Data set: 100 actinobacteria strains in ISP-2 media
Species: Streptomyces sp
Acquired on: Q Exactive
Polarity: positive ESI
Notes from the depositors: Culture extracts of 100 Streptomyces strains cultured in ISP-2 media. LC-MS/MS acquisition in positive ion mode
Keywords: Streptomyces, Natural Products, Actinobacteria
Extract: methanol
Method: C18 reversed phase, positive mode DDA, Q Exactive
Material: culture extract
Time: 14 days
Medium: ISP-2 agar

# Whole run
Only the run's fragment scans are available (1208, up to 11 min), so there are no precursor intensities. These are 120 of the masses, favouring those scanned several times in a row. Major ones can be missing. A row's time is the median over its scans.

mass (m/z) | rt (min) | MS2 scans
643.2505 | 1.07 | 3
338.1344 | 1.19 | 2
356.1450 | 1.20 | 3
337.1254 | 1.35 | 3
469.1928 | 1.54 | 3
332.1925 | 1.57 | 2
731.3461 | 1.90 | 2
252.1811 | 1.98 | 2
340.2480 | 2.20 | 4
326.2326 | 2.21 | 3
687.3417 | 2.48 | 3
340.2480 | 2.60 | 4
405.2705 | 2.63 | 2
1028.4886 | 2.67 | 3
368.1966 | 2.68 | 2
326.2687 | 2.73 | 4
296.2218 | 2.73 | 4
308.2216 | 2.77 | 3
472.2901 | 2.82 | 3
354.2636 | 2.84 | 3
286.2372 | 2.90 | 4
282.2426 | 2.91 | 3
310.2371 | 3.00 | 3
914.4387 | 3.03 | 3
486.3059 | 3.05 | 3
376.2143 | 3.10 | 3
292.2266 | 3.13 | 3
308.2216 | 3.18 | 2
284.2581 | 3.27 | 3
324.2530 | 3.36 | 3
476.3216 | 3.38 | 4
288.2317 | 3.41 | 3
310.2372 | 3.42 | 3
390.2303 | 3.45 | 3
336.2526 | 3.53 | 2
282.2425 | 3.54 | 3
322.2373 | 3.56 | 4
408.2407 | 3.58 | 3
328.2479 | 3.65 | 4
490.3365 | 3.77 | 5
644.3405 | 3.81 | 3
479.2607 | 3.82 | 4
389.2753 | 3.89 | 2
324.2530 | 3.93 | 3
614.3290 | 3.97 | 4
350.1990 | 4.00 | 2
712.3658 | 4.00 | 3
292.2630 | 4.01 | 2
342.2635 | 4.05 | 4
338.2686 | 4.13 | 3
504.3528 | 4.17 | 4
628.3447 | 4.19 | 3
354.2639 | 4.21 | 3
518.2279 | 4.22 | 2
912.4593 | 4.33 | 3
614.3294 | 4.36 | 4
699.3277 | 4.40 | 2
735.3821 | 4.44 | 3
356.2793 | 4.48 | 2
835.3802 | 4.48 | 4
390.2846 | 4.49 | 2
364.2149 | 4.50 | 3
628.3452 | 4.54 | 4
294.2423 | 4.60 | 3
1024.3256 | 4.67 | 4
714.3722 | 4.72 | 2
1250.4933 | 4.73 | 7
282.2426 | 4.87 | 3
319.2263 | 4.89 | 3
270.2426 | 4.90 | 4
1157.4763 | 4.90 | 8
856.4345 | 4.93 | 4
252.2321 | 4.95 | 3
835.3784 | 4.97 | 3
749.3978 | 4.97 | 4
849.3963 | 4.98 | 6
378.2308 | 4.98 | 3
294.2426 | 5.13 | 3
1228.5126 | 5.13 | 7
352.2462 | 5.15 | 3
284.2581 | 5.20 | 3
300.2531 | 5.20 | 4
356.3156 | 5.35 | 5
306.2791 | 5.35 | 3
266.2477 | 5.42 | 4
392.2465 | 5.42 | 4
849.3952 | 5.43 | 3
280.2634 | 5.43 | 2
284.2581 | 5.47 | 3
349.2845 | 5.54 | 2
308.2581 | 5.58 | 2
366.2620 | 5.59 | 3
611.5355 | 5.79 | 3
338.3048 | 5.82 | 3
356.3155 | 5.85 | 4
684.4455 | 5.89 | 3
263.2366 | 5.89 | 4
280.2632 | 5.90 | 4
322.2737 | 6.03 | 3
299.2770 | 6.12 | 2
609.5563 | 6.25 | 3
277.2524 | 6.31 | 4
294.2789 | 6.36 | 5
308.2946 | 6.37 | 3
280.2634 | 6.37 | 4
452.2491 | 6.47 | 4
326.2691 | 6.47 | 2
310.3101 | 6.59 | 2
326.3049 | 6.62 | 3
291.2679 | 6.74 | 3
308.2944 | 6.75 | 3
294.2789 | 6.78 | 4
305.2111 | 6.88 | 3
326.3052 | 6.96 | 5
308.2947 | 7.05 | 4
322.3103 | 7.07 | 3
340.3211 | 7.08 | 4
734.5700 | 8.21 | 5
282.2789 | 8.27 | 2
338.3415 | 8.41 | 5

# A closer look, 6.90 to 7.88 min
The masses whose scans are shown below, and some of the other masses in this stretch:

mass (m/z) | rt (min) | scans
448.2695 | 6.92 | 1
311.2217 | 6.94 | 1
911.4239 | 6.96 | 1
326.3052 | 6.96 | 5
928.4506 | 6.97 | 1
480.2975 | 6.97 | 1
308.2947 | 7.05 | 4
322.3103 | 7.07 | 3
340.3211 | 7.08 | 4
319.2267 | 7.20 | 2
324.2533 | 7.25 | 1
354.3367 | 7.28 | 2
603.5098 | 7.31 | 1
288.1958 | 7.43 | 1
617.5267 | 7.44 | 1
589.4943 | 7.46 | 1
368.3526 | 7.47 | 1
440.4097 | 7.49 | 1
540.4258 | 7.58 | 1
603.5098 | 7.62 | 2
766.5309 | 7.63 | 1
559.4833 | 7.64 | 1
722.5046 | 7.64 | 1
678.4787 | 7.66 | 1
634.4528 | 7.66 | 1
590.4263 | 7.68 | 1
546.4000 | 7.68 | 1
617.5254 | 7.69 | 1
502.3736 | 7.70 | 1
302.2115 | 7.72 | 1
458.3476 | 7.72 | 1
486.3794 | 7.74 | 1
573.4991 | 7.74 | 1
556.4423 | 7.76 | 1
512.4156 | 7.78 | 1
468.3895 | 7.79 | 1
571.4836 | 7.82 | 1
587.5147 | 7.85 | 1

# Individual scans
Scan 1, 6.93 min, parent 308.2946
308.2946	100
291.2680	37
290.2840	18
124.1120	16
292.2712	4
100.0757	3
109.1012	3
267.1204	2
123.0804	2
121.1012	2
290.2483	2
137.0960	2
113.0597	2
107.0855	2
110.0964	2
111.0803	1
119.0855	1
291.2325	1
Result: Assigned product ions: 291.2680 C20H35O+, 290.2840 C20H36N+, 124.1120 C8H14N+, 123.0804 C8H11O+, 109.1012 C8H13+, 100.0757 C5H10NO+. Ion formula C20H38NO+; adduct and structure open. Estimated probability 1.00.

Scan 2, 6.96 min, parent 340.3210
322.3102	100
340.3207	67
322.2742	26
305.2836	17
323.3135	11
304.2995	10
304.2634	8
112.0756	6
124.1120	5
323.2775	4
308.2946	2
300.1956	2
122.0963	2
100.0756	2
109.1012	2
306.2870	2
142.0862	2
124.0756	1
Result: Peaks explained: 322.3102 C21H40NO+, 305.2836 C21H37O+. C21H42NO2+; most likely C21H41NO2 as [M+H]+. No structure assigned. Estimated probability 0.85.
Structure candidates for C21H41NO2 [M+H]+, most likely first: CCCCCCCCCCCCC1CC(O)CC2(CCCCN2)O1 (in silico) (0.10); not listed (0.90)

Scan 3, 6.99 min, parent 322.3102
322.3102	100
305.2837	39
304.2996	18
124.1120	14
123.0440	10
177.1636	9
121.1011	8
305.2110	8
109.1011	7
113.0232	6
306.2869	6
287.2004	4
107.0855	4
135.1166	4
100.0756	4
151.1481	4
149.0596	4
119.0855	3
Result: Fragment formulas: 305.2837 C21H37O+, 304.2996 C21H38N+. Ion formula C21H40NO+; adduct and structure open. Estimated probability 0.97.

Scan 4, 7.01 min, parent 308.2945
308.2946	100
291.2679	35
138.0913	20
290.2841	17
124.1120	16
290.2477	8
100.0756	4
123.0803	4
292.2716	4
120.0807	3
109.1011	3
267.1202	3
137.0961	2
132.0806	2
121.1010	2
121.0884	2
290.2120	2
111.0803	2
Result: Fragment formulas: 291.2679 C20H35O+, 138.0913 C8H12NO+. Ion formula C20H38NO+; adduct and structure open. Estimated probability 1.00.

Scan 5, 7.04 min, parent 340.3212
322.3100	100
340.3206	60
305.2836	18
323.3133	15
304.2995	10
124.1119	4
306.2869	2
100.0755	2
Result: Peaks explained: 322.3100 C21H40NO+, 305.2836 C21H37O+, 304.2995 C21H38N+, 124.1119 C8H14N+. C21H42NO2+; most likely C21H41NO2 as [M+H]+. No structure assigned. Estimated probability 0.86.
Structure candidates for C21H41NO2 [M+H]+, most likely first: CCCCCCCCCCCCC1CC(O)CC2(CCCCN2)O1 (in silico) (0.10); not listed (0.90)

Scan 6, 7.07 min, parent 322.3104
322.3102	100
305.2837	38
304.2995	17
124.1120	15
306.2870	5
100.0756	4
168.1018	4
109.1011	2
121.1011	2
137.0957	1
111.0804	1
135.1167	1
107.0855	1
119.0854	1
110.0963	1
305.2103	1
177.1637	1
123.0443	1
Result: Ion formula C21H40NO+; adduct and structure open. Estimated probability 0.94.

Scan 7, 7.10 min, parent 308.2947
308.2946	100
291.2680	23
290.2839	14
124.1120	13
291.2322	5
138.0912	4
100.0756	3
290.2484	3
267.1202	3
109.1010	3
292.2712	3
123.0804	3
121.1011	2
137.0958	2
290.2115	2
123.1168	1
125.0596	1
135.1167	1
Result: Ion formula C20H38NO+; adduct and structure open. Estimated probability 1.00.

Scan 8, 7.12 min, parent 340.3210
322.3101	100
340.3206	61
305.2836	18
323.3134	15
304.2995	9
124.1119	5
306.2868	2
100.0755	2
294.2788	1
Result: Fragments: 322.3101 C21H40NO+, 305.2836 C21H37O+, 304.2995 C21H38N+. C21H42NO2+; most likely C21H41NO2 as [M+H]+. No structure assigned. Estimated probability 0.86.
Structure candidates for C21H41NO2 [M+H]+, most likely first: CCCCCCCCCCCCC1CC(O)CC2(CCCCN2)O1 (in silico) (0.10); not listed (0.90)

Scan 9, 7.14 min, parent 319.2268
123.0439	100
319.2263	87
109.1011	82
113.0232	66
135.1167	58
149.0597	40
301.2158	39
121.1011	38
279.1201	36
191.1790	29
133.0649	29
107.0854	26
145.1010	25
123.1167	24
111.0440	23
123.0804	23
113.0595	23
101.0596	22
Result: Ion formula C20H31O3+; adduct and structure open. Estimated probability 1.00.

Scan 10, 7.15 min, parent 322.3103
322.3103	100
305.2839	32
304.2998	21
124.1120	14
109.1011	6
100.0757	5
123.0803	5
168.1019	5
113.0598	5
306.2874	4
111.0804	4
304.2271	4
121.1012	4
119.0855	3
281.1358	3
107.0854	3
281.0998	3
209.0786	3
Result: Ion formula C21H40NO+; adduct and structure open. Estimated probability 0.94.

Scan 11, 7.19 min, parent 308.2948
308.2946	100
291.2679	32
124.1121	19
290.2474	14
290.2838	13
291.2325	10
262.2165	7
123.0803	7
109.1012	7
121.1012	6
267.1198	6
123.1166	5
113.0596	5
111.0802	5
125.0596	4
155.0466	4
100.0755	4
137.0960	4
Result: Ion formula C20H38NO+; adduct and structure open. Estimated probability 0.98.

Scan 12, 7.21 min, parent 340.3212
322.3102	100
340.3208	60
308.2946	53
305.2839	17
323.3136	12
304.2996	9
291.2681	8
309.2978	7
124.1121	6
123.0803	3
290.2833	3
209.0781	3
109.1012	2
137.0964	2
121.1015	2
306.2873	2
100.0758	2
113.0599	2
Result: C21H42NO2+; most likely C21H41NO2 as [M+H]+. No structure assigned. Estimated probability 0.85.

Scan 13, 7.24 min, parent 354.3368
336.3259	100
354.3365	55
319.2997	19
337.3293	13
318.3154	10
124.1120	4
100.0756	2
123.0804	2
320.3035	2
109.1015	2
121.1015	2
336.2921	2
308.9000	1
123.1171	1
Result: C22H44NO2+; most likely C22H43NO2 as [M+H]+. No structure assigned. Estimated probability 0.91.
Structure candidates for C22H43NO2 [M+H]+, most likely first: 4-[[(Z)-octadec-9-enyl]amino]butanoic acid, CCCCCCCCC=CCCCCCCCCNCCCC(=O)O (0.10); not listed (0.90)

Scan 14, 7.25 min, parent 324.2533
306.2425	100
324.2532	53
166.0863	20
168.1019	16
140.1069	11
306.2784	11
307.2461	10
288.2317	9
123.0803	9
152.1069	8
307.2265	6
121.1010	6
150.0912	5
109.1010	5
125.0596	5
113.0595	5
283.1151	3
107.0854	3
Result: Fragments: 306.2425 C19H32NO2+, 168.1019 C9H14NO2+, 166.0863 C9H12NO2+, 140.1069 C8H14NO+. C19H34NO3+; most likely C19H33NO3 as [M+H]+. No structure assigned. Estimated probability 0.83.
Structure candidates for C19H33NO3 [M+H]+, most likely first: Melophlin C, CCCCCCCC(C)CCCC(O)=C1C(=O)C(C)N(C)C1=O (0.04); Melophlin O, CCC(C)CCCCCCCCC(O)=C1C(=O)C(C)N(C)C1=O (0.03); Melophlin N, CC(C)CCCCCCCCCC(O)=C1C(=O)C(C)N(C)C1=O (0.03); not listed (0.90)

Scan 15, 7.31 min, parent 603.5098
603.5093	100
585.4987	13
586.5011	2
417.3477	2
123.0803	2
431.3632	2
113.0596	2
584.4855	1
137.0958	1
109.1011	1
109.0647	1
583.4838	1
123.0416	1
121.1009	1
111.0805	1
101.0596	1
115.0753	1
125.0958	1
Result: Tentative formulas, best first: C37H67N2O4+, score 0.59; C40H68NaO2+, score 0.22; C35H72O5P+, score 0.18. The first would be C37H66N2O4 as [M+H]+. Losses from the precursor: H2O to 585.4987. Small ions: 121.1009 C9H13+, 111.0805 C7H11O+, 109.1011 C8H13+.

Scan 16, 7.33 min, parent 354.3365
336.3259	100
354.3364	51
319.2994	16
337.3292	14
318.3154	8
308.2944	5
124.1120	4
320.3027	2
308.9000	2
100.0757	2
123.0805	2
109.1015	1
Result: C22H44NO2+; most likely C22H43NO2 as [M+H]+. No structure assigned. Estimated probability 0.91.
Structure candidates for C22H43NO2 [M+H]+, most likely first: 4-[[(Z)-octadec-9-enyl]amino]butanoic acid, CCCCCCCCC=CCCCCCCCCNCCCC(=O)O (0.10); not listed (0.90)

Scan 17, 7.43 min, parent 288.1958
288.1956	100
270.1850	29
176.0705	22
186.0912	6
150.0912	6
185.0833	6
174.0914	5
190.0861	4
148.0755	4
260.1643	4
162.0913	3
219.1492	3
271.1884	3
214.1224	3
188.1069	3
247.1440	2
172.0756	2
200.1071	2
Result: Ion formula C18H26NO2+; adduct and structure open. Estimated probability 0.99.

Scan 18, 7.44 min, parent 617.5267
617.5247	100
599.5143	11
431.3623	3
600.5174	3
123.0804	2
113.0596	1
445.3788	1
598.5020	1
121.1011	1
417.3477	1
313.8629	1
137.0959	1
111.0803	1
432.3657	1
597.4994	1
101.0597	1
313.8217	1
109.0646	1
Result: Tentative formulas, best first: C38H69N2O4+, score 0.44. Losses from the precursor: H2O to 599.5143. Small ions: 121.1011 C9H13+, 101.0597 C5H9O2+.

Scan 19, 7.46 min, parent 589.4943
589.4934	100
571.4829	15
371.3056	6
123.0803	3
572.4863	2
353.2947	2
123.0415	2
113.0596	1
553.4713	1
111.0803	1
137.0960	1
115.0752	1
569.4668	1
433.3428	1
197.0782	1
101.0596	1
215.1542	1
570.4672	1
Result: Losses from the precursor: H2O to 571.4829.

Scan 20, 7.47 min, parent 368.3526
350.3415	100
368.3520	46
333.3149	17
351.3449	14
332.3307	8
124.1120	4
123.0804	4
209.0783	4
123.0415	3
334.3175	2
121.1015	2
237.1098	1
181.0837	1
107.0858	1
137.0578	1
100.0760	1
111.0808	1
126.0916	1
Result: Peaks explained: 350.3415 C23H44NO+, 333.3149 C23H41O+, 332.3307 C23H42N+. C23H46NO2+; most likely C23H45NO2 as [M+H]+. No structure assigned. Estimated probability 0.80.

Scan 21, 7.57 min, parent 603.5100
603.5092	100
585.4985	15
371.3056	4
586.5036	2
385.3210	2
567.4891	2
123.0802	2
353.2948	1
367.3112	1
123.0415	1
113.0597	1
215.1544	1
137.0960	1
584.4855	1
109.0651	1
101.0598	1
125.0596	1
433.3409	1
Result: Formula C37H66N2O4 ([M+H]+), rings plus double bonds: 6. No structure assigned.

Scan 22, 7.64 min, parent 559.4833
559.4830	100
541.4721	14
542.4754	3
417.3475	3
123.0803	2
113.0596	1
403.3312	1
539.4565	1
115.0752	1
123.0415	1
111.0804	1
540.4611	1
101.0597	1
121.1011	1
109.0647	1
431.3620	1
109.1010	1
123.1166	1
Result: Assigned product ions: 541.4721 C35H61N2O2+, 417.3475 C26H45N2O2+. Formula C35H62N2O3 ([M+H]+), rings plus double bonds: 6. No structure assigned.

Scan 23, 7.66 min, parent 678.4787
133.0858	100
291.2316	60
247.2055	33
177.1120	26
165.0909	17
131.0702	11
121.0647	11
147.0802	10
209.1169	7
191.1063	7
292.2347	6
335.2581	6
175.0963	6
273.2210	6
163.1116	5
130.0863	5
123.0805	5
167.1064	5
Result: Assigned ions: 291.2316 C19H31O2+, 133.0858 C6H13O3+. Ion formula C35H68NO11+; adduct and structure open. Estimated probability 0.99. Likely class: Phenol ethers.

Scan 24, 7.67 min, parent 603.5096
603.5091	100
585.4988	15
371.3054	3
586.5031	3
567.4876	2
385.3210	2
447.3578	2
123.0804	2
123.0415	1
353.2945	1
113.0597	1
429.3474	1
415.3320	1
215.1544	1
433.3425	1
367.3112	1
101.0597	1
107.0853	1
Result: Losses from the precursor: H2O to 585.4988, 2 H2O to 567.4876.

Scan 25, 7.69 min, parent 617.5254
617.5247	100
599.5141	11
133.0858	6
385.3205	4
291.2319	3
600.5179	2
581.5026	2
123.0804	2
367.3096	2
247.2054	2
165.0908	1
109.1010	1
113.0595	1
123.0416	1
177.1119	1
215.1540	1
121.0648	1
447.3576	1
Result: Ion C38H69N2O4+; neutral C38H68N2O4, RDBE 6; structure open.

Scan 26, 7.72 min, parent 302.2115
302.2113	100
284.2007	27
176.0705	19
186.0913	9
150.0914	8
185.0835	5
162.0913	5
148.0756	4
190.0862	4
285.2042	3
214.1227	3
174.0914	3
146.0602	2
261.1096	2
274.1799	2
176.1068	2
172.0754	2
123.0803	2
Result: C19H28NO2+; most likely C19H27NO2 as [M+H]+. No structure assigned. Estimated probability 0.71.

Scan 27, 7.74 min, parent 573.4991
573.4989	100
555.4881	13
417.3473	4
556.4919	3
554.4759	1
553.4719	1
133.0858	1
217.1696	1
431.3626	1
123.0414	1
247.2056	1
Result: Level 4: C36H64N2O3 | [M+H]+.

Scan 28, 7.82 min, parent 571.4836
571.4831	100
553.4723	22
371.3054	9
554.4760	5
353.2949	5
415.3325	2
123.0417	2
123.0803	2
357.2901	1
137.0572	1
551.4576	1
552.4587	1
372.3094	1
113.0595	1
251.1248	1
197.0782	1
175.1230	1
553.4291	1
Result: Ion formula probably C36H63N2O3+. Estimated probability 0.56.

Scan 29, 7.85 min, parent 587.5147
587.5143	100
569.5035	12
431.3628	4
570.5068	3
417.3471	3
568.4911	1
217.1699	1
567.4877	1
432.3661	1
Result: Best formula C37H66N2O3 as [M+H]+; not identified further.

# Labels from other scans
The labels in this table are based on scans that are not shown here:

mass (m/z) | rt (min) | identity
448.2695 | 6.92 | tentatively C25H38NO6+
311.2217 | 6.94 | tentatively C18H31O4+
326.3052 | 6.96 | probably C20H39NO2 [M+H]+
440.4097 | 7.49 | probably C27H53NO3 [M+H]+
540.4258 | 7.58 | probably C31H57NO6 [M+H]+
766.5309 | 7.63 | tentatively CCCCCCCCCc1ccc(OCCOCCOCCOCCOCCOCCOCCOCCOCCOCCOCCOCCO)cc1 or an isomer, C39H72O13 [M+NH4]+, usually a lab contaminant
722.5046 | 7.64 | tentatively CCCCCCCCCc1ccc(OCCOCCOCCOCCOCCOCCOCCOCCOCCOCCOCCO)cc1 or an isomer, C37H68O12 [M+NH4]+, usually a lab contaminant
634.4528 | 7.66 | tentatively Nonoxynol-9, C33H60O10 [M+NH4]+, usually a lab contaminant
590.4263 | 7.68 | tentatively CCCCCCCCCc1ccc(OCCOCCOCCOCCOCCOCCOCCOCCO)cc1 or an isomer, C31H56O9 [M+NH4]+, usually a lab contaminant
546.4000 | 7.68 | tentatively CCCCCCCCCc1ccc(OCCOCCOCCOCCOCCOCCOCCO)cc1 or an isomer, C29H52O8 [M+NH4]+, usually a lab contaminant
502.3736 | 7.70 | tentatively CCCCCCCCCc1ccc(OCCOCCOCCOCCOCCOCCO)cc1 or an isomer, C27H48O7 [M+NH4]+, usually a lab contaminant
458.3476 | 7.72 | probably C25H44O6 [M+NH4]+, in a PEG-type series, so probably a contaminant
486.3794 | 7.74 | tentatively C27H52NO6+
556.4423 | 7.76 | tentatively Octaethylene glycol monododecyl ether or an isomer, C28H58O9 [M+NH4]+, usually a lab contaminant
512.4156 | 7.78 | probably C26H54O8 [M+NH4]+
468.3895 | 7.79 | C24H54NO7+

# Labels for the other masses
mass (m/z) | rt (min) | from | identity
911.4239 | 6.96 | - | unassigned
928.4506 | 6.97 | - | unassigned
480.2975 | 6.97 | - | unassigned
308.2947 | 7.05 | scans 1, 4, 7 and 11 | C20H38NO+
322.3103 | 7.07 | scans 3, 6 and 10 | C21H40NO+
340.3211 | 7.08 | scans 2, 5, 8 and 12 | probably C21H41NO2 [M+H]+
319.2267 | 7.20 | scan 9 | C20H31O3+
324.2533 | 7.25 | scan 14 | probably C19H33NO3 [M+H]+
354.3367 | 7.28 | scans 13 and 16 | probably C22H43NO2 [M+H]+
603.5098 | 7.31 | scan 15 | unassigned
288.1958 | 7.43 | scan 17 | C18H26NO2+
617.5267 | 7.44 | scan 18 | unassigned
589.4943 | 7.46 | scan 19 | unassigned
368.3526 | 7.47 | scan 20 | probably C23H45NO2 [M+H]+
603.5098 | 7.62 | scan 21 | probably C37H66N2O4 [M+H]+
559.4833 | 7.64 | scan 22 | probably C35H62N2O3 [M+H]+
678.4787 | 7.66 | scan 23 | C35H68NO11+, in a PEG-type series, so probably a contaminant
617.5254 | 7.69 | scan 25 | C38H69N2O4+
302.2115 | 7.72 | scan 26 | probably C19H27NO2 [M+H]+
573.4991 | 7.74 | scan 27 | probably C36H64N2O3 [M+H]+
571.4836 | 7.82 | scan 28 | tentatively C36H63N2O3+
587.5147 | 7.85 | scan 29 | probably C37H66N2O3 [M+H]+